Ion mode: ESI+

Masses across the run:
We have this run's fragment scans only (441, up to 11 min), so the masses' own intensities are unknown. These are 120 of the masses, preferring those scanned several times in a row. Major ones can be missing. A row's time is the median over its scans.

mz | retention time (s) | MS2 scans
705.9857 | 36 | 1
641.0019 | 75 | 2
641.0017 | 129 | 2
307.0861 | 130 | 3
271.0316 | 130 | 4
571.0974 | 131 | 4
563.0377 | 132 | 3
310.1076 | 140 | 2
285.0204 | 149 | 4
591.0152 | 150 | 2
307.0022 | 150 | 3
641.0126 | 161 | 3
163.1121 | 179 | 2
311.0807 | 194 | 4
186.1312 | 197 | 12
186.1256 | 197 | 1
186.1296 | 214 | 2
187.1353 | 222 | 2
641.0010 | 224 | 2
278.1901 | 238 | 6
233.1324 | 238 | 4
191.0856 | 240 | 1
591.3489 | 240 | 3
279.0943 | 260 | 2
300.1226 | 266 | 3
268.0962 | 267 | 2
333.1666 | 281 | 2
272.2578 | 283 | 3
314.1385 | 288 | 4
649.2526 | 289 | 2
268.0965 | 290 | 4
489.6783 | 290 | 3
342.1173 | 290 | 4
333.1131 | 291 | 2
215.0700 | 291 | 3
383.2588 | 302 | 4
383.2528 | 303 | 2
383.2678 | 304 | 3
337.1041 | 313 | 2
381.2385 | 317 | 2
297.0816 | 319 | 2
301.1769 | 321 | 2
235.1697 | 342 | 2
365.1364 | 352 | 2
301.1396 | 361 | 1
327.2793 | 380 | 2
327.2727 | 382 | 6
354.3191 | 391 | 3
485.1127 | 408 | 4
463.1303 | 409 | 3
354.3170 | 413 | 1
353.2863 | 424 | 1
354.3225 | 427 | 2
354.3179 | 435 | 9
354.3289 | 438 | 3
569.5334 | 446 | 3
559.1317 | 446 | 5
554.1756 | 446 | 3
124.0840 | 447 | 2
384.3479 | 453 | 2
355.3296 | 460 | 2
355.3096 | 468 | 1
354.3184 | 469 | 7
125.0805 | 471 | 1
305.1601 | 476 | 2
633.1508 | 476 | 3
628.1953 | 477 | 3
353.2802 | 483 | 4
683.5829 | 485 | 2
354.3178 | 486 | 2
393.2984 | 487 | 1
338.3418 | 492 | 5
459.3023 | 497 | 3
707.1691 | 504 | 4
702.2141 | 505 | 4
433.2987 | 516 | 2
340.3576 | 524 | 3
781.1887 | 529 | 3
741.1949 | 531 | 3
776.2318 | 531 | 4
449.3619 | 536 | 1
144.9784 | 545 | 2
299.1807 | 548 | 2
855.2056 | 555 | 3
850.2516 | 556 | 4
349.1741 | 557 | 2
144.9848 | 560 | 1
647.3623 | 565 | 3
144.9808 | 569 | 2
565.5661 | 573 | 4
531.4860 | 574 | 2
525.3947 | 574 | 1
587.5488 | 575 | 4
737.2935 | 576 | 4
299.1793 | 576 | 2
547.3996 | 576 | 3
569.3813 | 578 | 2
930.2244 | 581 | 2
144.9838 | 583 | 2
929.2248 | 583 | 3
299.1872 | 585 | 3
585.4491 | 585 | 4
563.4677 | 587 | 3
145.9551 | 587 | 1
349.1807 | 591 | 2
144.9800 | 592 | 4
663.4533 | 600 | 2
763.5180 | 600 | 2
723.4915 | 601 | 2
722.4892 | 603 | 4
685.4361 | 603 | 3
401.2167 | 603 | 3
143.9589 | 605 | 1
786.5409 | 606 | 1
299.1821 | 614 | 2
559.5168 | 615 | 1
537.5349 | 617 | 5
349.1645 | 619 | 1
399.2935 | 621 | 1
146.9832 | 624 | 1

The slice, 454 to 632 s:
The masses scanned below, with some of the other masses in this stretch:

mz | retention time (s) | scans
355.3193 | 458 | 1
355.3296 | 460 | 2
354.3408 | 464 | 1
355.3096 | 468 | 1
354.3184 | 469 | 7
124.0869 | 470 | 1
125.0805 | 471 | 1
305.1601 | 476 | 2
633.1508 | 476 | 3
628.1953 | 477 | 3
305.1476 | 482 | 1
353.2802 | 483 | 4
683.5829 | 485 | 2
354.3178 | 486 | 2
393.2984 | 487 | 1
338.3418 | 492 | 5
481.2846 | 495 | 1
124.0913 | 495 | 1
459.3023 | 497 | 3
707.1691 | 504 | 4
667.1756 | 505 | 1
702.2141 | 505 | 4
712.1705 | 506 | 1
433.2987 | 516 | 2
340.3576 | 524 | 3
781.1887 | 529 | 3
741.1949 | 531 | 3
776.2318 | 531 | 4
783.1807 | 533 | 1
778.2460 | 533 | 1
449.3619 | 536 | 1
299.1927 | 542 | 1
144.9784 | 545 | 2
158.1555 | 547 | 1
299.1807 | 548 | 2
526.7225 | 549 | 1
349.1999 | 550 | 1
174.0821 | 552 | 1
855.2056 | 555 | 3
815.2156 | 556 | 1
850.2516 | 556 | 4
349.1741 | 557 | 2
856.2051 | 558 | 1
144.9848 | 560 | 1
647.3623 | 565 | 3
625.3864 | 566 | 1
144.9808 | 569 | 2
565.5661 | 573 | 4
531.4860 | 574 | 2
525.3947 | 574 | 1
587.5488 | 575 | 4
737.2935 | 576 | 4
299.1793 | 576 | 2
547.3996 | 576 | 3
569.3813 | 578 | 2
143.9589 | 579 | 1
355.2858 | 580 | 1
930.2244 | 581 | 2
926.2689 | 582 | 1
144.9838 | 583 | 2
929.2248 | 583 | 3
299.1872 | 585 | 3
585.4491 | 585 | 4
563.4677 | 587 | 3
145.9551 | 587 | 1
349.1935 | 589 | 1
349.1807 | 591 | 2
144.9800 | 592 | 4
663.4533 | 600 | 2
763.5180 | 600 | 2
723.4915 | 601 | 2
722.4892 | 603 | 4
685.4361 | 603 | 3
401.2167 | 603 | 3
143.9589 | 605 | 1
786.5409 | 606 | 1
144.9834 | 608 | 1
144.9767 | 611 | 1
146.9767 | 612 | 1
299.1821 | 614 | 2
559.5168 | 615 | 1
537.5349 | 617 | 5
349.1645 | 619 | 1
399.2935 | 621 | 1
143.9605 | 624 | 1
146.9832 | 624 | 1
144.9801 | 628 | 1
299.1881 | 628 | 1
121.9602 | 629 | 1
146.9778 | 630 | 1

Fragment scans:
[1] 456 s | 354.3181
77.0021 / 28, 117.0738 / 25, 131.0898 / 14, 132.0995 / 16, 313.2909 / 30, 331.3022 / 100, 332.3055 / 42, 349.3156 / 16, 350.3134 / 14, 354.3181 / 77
Unknown.

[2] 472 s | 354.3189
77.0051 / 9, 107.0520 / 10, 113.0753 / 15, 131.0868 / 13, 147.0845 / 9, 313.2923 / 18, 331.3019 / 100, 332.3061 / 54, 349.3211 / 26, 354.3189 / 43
No confident match or formula.

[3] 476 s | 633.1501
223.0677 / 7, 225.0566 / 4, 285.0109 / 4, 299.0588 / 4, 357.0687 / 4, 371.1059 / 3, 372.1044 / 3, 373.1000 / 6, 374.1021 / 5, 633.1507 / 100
Formula candidates: C35H25N2O10+ 0.14.

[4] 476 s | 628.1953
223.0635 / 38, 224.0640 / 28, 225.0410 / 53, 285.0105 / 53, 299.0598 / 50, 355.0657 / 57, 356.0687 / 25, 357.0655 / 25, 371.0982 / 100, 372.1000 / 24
Reads as siloxane background ion. Confidence 0.95.

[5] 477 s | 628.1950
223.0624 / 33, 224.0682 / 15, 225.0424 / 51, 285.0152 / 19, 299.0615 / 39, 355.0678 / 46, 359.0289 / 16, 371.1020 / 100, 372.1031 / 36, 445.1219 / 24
Reads as siloxane background ion. Confidence 0.95.

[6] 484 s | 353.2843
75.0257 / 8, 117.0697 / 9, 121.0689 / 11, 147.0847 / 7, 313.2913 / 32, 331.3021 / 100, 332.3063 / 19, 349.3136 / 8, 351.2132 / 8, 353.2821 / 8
By mass alone: 117.0697 C9H9+.

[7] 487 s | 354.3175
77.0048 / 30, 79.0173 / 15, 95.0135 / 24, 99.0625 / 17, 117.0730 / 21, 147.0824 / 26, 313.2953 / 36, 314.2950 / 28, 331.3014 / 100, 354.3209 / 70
By mass alone: 79.0173 C5H3O+.

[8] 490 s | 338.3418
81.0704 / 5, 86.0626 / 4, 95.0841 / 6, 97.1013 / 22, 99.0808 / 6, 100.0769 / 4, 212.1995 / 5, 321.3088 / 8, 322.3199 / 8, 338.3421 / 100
Likely the lipid FA 22:1 amide (C22H43NO, [M+H]+).

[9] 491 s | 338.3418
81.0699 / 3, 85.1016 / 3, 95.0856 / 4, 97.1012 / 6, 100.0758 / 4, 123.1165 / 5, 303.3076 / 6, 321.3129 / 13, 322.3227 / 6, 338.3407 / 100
Ion formula C22H44NO+; adduct and structure open.

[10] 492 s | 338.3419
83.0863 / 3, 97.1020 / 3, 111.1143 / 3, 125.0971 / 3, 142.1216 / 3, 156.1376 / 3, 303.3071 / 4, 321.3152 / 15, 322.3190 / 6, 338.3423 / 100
A weak lead: FA 22:1 amide, C22H43NO, [M+H]+.

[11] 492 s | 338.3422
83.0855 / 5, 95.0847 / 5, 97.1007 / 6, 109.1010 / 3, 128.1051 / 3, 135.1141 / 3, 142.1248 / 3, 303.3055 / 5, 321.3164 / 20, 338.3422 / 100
Ion formula C22H44NO+; adduct and structure open.

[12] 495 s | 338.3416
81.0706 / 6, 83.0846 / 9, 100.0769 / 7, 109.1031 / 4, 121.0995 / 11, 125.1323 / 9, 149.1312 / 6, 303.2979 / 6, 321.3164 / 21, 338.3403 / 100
Ion formula C22H44NO+; adduct and structure open.

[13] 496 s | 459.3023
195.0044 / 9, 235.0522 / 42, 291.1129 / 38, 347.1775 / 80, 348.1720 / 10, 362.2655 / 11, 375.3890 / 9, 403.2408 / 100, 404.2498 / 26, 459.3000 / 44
Tentative composition C28H44O3P+. This scan alone may not settle the call. Confidence 0.81.
Assigned peaks: 235.0522 C12H12O3P+; 291.1129 C16H20O3P+; 347.1775 C20H28O3P+; 403.2408 C24H36O3P+ (C4H8 lost); 459.3000 C28H44O3P+ (precursor)

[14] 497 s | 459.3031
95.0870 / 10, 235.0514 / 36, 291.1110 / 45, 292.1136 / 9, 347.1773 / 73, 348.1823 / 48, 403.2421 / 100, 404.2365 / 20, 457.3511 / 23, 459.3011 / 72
Tentative composition C28H44O3P+. This scan alone may not settle the call.

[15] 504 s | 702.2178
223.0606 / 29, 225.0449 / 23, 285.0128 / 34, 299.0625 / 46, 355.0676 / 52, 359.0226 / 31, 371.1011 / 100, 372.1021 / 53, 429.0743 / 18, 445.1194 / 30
Reads as siloxane background ion. Confidence 0.95.

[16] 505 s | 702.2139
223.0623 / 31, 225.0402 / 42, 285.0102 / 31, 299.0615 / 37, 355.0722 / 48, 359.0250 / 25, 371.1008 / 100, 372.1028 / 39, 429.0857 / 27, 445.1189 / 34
Reads as siloxane background ion. Confidence 0.95.

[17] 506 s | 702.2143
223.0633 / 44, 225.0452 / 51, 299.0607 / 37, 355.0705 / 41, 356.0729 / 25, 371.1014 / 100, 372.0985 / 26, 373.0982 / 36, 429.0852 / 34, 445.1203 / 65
Reads as siloxane background ion. This scan alone may not settle the call. Confidence 0.93.

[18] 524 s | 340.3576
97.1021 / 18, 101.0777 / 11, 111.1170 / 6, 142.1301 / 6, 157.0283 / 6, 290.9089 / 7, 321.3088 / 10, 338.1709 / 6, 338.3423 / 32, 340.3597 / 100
By mass alone: 111.1170 C8H15+.

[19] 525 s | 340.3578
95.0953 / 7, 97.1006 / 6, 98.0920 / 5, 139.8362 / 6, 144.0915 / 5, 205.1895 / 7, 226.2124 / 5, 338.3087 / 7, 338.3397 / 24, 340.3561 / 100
Tentative composition C22H46NO+. This scan alone may not settle the call.

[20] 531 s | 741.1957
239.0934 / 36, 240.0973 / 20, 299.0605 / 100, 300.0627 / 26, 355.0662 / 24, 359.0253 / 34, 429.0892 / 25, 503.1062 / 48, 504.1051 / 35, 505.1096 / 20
Reads as siloxane background ion. Confidence 0.95.

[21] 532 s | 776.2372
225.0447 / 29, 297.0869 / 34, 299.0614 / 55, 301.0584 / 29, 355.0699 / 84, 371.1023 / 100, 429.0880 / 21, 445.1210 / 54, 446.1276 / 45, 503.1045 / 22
Reads as siloxane background ion. This scan alone may not settle the call. Confidence 0.93.

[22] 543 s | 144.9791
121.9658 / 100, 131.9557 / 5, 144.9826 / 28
Reads as inorganic or metal-containing ion. This scan alone may not settle the call. Confidence 0.78.

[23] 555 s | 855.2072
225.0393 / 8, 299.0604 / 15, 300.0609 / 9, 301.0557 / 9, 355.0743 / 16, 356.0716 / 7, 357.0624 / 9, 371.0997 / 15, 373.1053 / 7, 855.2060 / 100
Tentative composition C42H40NaO18+. This scan alone may not settle the call. Confidence 0.75.
Assigned peaks: 225.0393 C10H9O6+; 299.0604 C9H15O11+; 301.0557 C12H13O9+; 357.0624 C9H18NaO13+; 855.2060 C42H40NaO18+ (precursor)

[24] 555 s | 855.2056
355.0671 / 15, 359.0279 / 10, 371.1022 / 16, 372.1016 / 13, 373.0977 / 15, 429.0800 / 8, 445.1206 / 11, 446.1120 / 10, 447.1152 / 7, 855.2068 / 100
Tentative composition C42H40NaO18+. This scan alone may not settle the call. Confidence 0.77.
Assigned peaks: 371.1022 C25H16NaO2+; 372.1016 C14H21NaO10+•; 855.2068 C42H40NaO18+ (precursor)

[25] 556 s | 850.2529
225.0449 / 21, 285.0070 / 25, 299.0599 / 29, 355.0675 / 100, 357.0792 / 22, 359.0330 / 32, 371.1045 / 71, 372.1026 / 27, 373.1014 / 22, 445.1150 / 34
Reads as siloxane background ion. This scan alone may not settle the call. Confidence 0.93.

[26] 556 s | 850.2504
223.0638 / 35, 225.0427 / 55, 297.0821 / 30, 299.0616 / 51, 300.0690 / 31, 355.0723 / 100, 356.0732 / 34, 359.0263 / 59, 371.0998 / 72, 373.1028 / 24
Reads as siloxane background ion. This scan alone may not settle the call. Confidence 0.93.

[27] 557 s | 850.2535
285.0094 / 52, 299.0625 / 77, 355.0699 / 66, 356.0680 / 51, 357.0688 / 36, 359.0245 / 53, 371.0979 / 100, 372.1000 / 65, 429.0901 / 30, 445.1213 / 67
Reads as siloxane background ion. Confidence 0.95.

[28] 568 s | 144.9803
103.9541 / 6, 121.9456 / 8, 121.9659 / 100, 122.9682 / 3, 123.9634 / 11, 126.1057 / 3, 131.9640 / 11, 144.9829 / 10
Reads as inorganic or metal-containing ion. Confidence 0.80.

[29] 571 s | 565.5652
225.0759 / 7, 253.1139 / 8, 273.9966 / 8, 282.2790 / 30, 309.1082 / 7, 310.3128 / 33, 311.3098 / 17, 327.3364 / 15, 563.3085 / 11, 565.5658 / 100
Tentative composition C36H73N2O2+.

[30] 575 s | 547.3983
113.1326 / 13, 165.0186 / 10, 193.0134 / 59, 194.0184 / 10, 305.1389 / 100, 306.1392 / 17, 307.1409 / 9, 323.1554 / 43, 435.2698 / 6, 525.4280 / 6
Ion C33H55O6+, likely [M+H]+ of C33H54O6; structure open. Confidence 0.88. Likely class: Benzene and substituted derivatives. This scan alone may not settle the call.
Candidates for C33H54O6 [M+H]+, with the chance of each: Tris(2-ethylhexyl)trimellitate, CCCCC(CC)COC(=O)c1ccc(C(=O)OCC(CC)CCCC)c(C(=O)OCC(CC)CCCC)c1, p=19%; trioctyl benzene-1,2,4-tricarboxylate, CCCCCCCCOC(=O)c1ccc(C(=O)OCCCCCCCC)c(C(=O)OCCCCCCCC)c1, p=17%; none of these, p=64%
Assigned peaks: 113.1326 C8H17+; 165.0186 C8H5O4+; 193.0134 C9H5O5+; 305.1389 C17H21O5+

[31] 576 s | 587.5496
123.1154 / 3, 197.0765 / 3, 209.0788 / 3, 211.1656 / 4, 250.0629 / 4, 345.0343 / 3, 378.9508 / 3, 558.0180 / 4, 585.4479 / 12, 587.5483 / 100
Tentative composition C36H72N2NaO2+. This ion alone may not settle the call.

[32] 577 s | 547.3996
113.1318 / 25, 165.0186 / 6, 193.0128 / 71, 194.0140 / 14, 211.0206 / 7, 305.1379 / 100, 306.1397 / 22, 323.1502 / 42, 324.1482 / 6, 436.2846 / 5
Ion C33H55O6+, likely [M+H]+ of C33H54O6; structure open. Confidence 0.85. Likely class: Benzene and substituted derivatives. This scan alone may not settle the call.
Candidates for C33H54O6 [M+H]+, with the chance of each: trioctyl benzene-1,2,4-tricarboxylate, CCCCCCCCOC(=O)c1ccc(C(=O)OCCCCCCCC)c(C(=O)OCCCCCCCC)c1, p=36%; Tris(2-ethylhexyl)trimellitate, CCCCC(CC)COC(=O)c1ccc(C(=O)OCC(CC)CCCC)c(C(=O)OCC(CC)CCCC)c1, p=14%; none of these, p=50%
Assigned peaks: 113.1318 C8H17+; 165.0186 C8H5O4+; 193.0128 C9H5O5+; 305.1379 C17H21O5+

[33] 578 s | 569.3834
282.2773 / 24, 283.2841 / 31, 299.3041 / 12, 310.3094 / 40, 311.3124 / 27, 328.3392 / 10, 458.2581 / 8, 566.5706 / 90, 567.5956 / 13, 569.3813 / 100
Comes out with scan 30, and together they fit one molecule, C33H54O6, as [M+H]+ there and [M+Na]+ here. So this ion is probably C33H54NaO6+.

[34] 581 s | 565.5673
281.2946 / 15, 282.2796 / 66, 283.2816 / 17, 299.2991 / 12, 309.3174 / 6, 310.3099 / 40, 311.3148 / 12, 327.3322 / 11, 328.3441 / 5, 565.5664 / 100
Tentative composition C36H73N2O2+. Confidence 0.80.
Candidates for C36H72N2O2 [M+H]+, with the chance of each: N-[2-(hexadecanoylamino)ethyl]octadecanamide, CCCCCCCCCCCCCCCCCC(=O)NCCNC(=O)CCCCCCCCCCCCCCC, p=16%; N-[4-(hexadecanoylamino)butyl]hexadecanamide, CCCCCCCCCCCCCCCC(=O)NCCCCNC(=O)CCCCCCCCCCCCCCC, p=7%; 2-[2-(octadecanoylamino)ethyl]hexadecanamide, CCCCCCCCCCCCCCCCCC(=O)NCCC(CCCCCCCCCCCCCC)C(N)=O, p=4%; none of these, p=73%
Assigned peaks: 281.2946 C18H37N2+; 282.2796 C18H36NO+; 310.3099 C20H40NO+; 565.5664 C36H73N2O2+ (precursor)

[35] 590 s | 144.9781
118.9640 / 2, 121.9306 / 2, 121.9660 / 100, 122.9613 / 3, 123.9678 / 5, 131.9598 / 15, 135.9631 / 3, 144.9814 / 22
Reads as inorganic or metal-containing ion. This scan alone may not settle the call. Confidence 0.64.

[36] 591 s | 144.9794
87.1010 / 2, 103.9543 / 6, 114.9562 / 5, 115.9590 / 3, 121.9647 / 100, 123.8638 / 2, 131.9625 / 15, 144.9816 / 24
Reads as inorganic or metal-containing ion. Confidence 0.80.

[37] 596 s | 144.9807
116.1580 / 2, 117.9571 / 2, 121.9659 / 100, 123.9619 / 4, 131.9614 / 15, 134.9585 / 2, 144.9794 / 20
Reads as inorganic or metal-containing ion. Confidence 0.80.

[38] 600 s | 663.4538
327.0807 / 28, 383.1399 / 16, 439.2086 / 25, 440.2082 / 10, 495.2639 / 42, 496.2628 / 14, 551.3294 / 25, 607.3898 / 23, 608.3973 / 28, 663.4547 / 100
[M+H]+ of C42H63O4P, probably Tris(2,4-di-tert-butylphenyl)phosphate, CC(C)(C)c1ccc(OP(=O)(Oc2ccc(C(C)(C)C)cc2C(C)(C)C)Oc2ccc(C(C)(C)C)cc2C(C)(C)C)c(C(C)(C)C)c1. Confidence 0.80. Likely class: Organic phosphoric acids and derivatives.
Candidates for C42H63O4P [M+H]+, with the chance of each: Tris(2,4-di-tert-butylphenyl)phosphate, CC(C)(C)c1ccc(OP(=O)(Oc2ccc(C(C)(C)C)cc2C(C)(C)C)Oc2ccc(C(C)(C)C)cc2C(C)(C)C)c(C(C)(C)C)c1, p=80%; none of these, p=20%
Assigned peaks: 383.1399 C22H24O4P+; 495.2639 C30H40O4P+; 551.3294 C34H48O4P+; 607.3898 C38H56O4P+ (C4H8 lost); 608.3973 C38H57O4P+•; 663.4547 C42H64O4P+ (precursor)

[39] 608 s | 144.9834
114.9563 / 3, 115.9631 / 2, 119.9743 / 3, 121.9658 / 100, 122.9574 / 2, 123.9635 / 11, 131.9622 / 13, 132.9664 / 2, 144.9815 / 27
Reads as inorganic or metal-containing ion. Confidence 0.80.

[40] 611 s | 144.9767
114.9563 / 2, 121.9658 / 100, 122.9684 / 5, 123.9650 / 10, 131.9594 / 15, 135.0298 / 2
Reads as inorganic or metal-containing ion. Confidence 0.80.

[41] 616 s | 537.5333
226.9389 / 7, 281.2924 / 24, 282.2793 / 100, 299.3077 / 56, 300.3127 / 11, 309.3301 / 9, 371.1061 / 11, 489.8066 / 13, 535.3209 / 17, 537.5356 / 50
Tentative composition C34H69N2O2+. This scan alone may not settle the call.

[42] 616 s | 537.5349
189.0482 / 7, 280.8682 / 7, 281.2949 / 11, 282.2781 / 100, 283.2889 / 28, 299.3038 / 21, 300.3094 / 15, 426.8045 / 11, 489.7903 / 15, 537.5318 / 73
Ion C34H69N2O2+, likely [M+H]+ of C34H68N2O2; structure open. Confidence 0.71.
Candidates for C34H68N2O2 [M+H]+, with the chance of each: N-[2-(hexadecanoylamino)ethyl]hexadecanamide, CCCCCCCCCCCCCCCC(=O)NCCNC(=O)CCCCCCCCCCCCCCC, p=23%; 2-hexyl-N-[2-(2-hexyldecanoylamino)ethyl]decanamide, CCCCCCCCC(CCCCCC)C(=O)NCCNC(=O)C(CCCCCC)CCCCCCCC, p=6%; none of these, p=71%
Assigned peaks: 281.2949 C18H37N2+; 282.2781 C18H36NO+; 299.3038 C18H39N2O+; 537.5318 C34H69N2O2+ (precursor)

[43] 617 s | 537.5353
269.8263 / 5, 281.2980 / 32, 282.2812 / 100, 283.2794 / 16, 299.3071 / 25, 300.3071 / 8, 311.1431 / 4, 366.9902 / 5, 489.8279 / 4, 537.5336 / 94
Ion formula C34H69N2O2+; adduct and structure open. This scan alone may not settle the call.

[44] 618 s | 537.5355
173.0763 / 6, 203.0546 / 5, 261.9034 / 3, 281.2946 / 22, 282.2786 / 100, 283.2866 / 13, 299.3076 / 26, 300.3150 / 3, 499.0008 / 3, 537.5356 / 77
Tentatively N-[2-(hexadecanoylamino)ethyl]hexadecanamide, CCCCCCCCCCCCCCCC(=O)NCCNC(=O)CCCCCCCCCCCCCCC or a related isomer (C34H68N2O2, [M+H]+). Confidence 0.69. Likely class: Fatty Acyls.
Assigned peaks: 281.2946 C18H37N2+; 282.2786 C18H36NO+; 537.5356 C34H69N2O2+ (precursor)

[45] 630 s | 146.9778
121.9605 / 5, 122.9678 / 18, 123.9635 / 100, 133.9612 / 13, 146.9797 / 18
Reads as inorganic or metal-containing ion. Confidence 0.80.

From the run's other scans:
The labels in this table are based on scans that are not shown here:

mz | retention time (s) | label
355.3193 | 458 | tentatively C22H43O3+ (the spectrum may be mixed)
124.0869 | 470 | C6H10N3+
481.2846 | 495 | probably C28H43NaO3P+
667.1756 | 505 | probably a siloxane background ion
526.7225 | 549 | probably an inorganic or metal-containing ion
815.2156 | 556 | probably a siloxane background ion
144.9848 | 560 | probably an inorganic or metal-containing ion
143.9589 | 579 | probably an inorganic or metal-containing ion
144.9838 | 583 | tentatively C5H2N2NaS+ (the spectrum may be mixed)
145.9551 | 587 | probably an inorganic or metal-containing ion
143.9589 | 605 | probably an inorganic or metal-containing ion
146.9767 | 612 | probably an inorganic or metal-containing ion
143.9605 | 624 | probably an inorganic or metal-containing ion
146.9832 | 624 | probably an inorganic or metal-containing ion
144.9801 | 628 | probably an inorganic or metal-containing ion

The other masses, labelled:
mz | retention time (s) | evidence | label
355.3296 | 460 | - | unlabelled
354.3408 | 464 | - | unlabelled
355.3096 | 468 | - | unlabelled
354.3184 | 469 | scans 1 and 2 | unlabelled
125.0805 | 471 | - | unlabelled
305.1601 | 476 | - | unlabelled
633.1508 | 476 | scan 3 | unlabelled
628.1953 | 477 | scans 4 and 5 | probably a siloxane background ion
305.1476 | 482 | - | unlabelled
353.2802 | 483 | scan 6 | unlabelled
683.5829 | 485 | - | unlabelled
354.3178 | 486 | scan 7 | unlabelled
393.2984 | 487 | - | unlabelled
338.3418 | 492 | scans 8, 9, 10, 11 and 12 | likely FA 22:1 amide, C22H43NO [M+H]+, usually a lab contaminant
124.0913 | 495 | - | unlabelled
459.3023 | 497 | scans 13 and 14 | tentatively C28H44O3P+
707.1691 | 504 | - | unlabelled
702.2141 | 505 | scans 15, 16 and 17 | probably a siloxane background ion
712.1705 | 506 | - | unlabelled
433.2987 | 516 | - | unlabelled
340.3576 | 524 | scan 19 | tentatively C22H46NO+
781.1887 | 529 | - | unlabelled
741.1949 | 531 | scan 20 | probably a siloxane background ion
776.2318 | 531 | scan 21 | probably a siloxane background ion
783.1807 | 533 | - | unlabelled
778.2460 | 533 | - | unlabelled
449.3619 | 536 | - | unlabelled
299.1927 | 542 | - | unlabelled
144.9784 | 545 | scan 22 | probably an inorganic or metal-containing ion
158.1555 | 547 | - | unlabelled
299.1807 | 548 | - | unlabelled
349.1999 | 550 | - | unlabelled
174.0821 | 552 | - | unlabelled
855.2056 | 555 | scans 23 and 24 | tentatively C42H40NaO18+
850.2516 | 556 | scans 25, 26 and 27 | probably a siloxane background ion
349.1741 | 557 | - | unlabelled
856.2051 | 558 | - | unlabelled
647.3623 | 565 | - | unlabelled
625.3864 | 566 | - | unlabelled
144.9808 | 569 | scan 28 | probably an inorganic or metal-containing ion
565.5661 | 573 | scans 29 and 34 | tentatively C36H73N2O2+
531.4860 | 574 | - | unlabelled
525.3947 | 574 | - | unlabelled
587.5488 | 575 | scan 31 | tentatively C36H72N2NaO2+
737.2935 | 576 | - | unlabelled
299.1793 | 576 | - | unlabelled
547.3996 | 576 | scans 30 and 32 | probably C33H54O6 [M+H]+
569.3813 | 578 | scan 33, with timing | probably [M+Na]+ of the molecule that gives 547.3996 (C33H54O6)
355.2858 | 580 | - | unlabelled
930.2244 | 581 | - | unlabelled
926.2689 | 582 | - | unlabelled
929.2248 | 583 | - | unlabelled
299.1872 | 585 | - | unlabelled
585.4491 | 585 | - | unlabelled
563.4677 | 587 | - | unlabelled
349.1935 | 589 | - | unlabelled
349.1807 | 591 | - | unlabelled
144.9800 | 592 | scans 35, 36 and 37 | probably an inorganic or metal-containing ion
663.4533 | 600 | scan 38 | likely Tris(2,4-di-tert-butylphenyl)phosphate, C42H63O4P [M+H]+, usually a lab contaminant
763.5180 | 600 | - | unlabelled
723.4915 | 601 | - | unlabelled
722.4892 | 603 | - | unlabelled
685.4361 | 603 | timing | probably [M+Na]+ of the molecule that gives 663.4533 (likely Tris(2,4-di-tert-butylphenyl)phosphate), usually a lab contaminant
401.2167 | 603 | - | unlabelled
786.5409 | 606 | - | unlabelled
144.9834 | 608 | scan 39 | probably an inorganic or metal-containing ion
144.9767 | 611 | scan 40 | probably an inorganic or metal-containing ion
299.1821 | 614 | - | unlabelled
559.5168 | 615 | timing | probably [M+Na]+ of the molecule that gives 537.5349 (tentatively N-[2-(hexadecanoylamino)ethyl]hexadecanamide or an isomer), usually a lab contaminant
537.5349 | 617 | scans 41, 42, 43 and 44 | tentatively N-[2-(hexadecanoylamino)ethyl]hexadecanamide or an isomer, C34H68N2O2 [M+H]+, usually a lab contaminant
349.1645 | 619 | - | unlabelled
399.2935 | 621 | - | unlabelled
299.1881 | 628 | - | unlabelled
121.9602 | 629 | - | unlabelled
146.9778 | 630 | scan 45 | probably an inorganic or metal-containing ion

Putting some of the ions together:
- At 576 s, 2 masses probably come from one molecule, C33H54O6: 547.3996 [M+H]+ and 569.3813 [M+Na]+.
- At 600 s, 2 masses probably come from one molecule, likely Tris(2,4-di-tert-butylphenyl)phosphate (C42H63O4P), usually a lab contaminant: 663.4533 [M+H]+ and 685.4361 [M+Na]+.
- At 617 s, 2 masses probably come from one molecule, tentatively N-[2-(hexadecanoylamino)ethyl]hexadecanamide or an isomer (C34H68N2O2), usually a lab contaminant: 537.5349 [M+H]+ and 559.5168 [M+Na]+.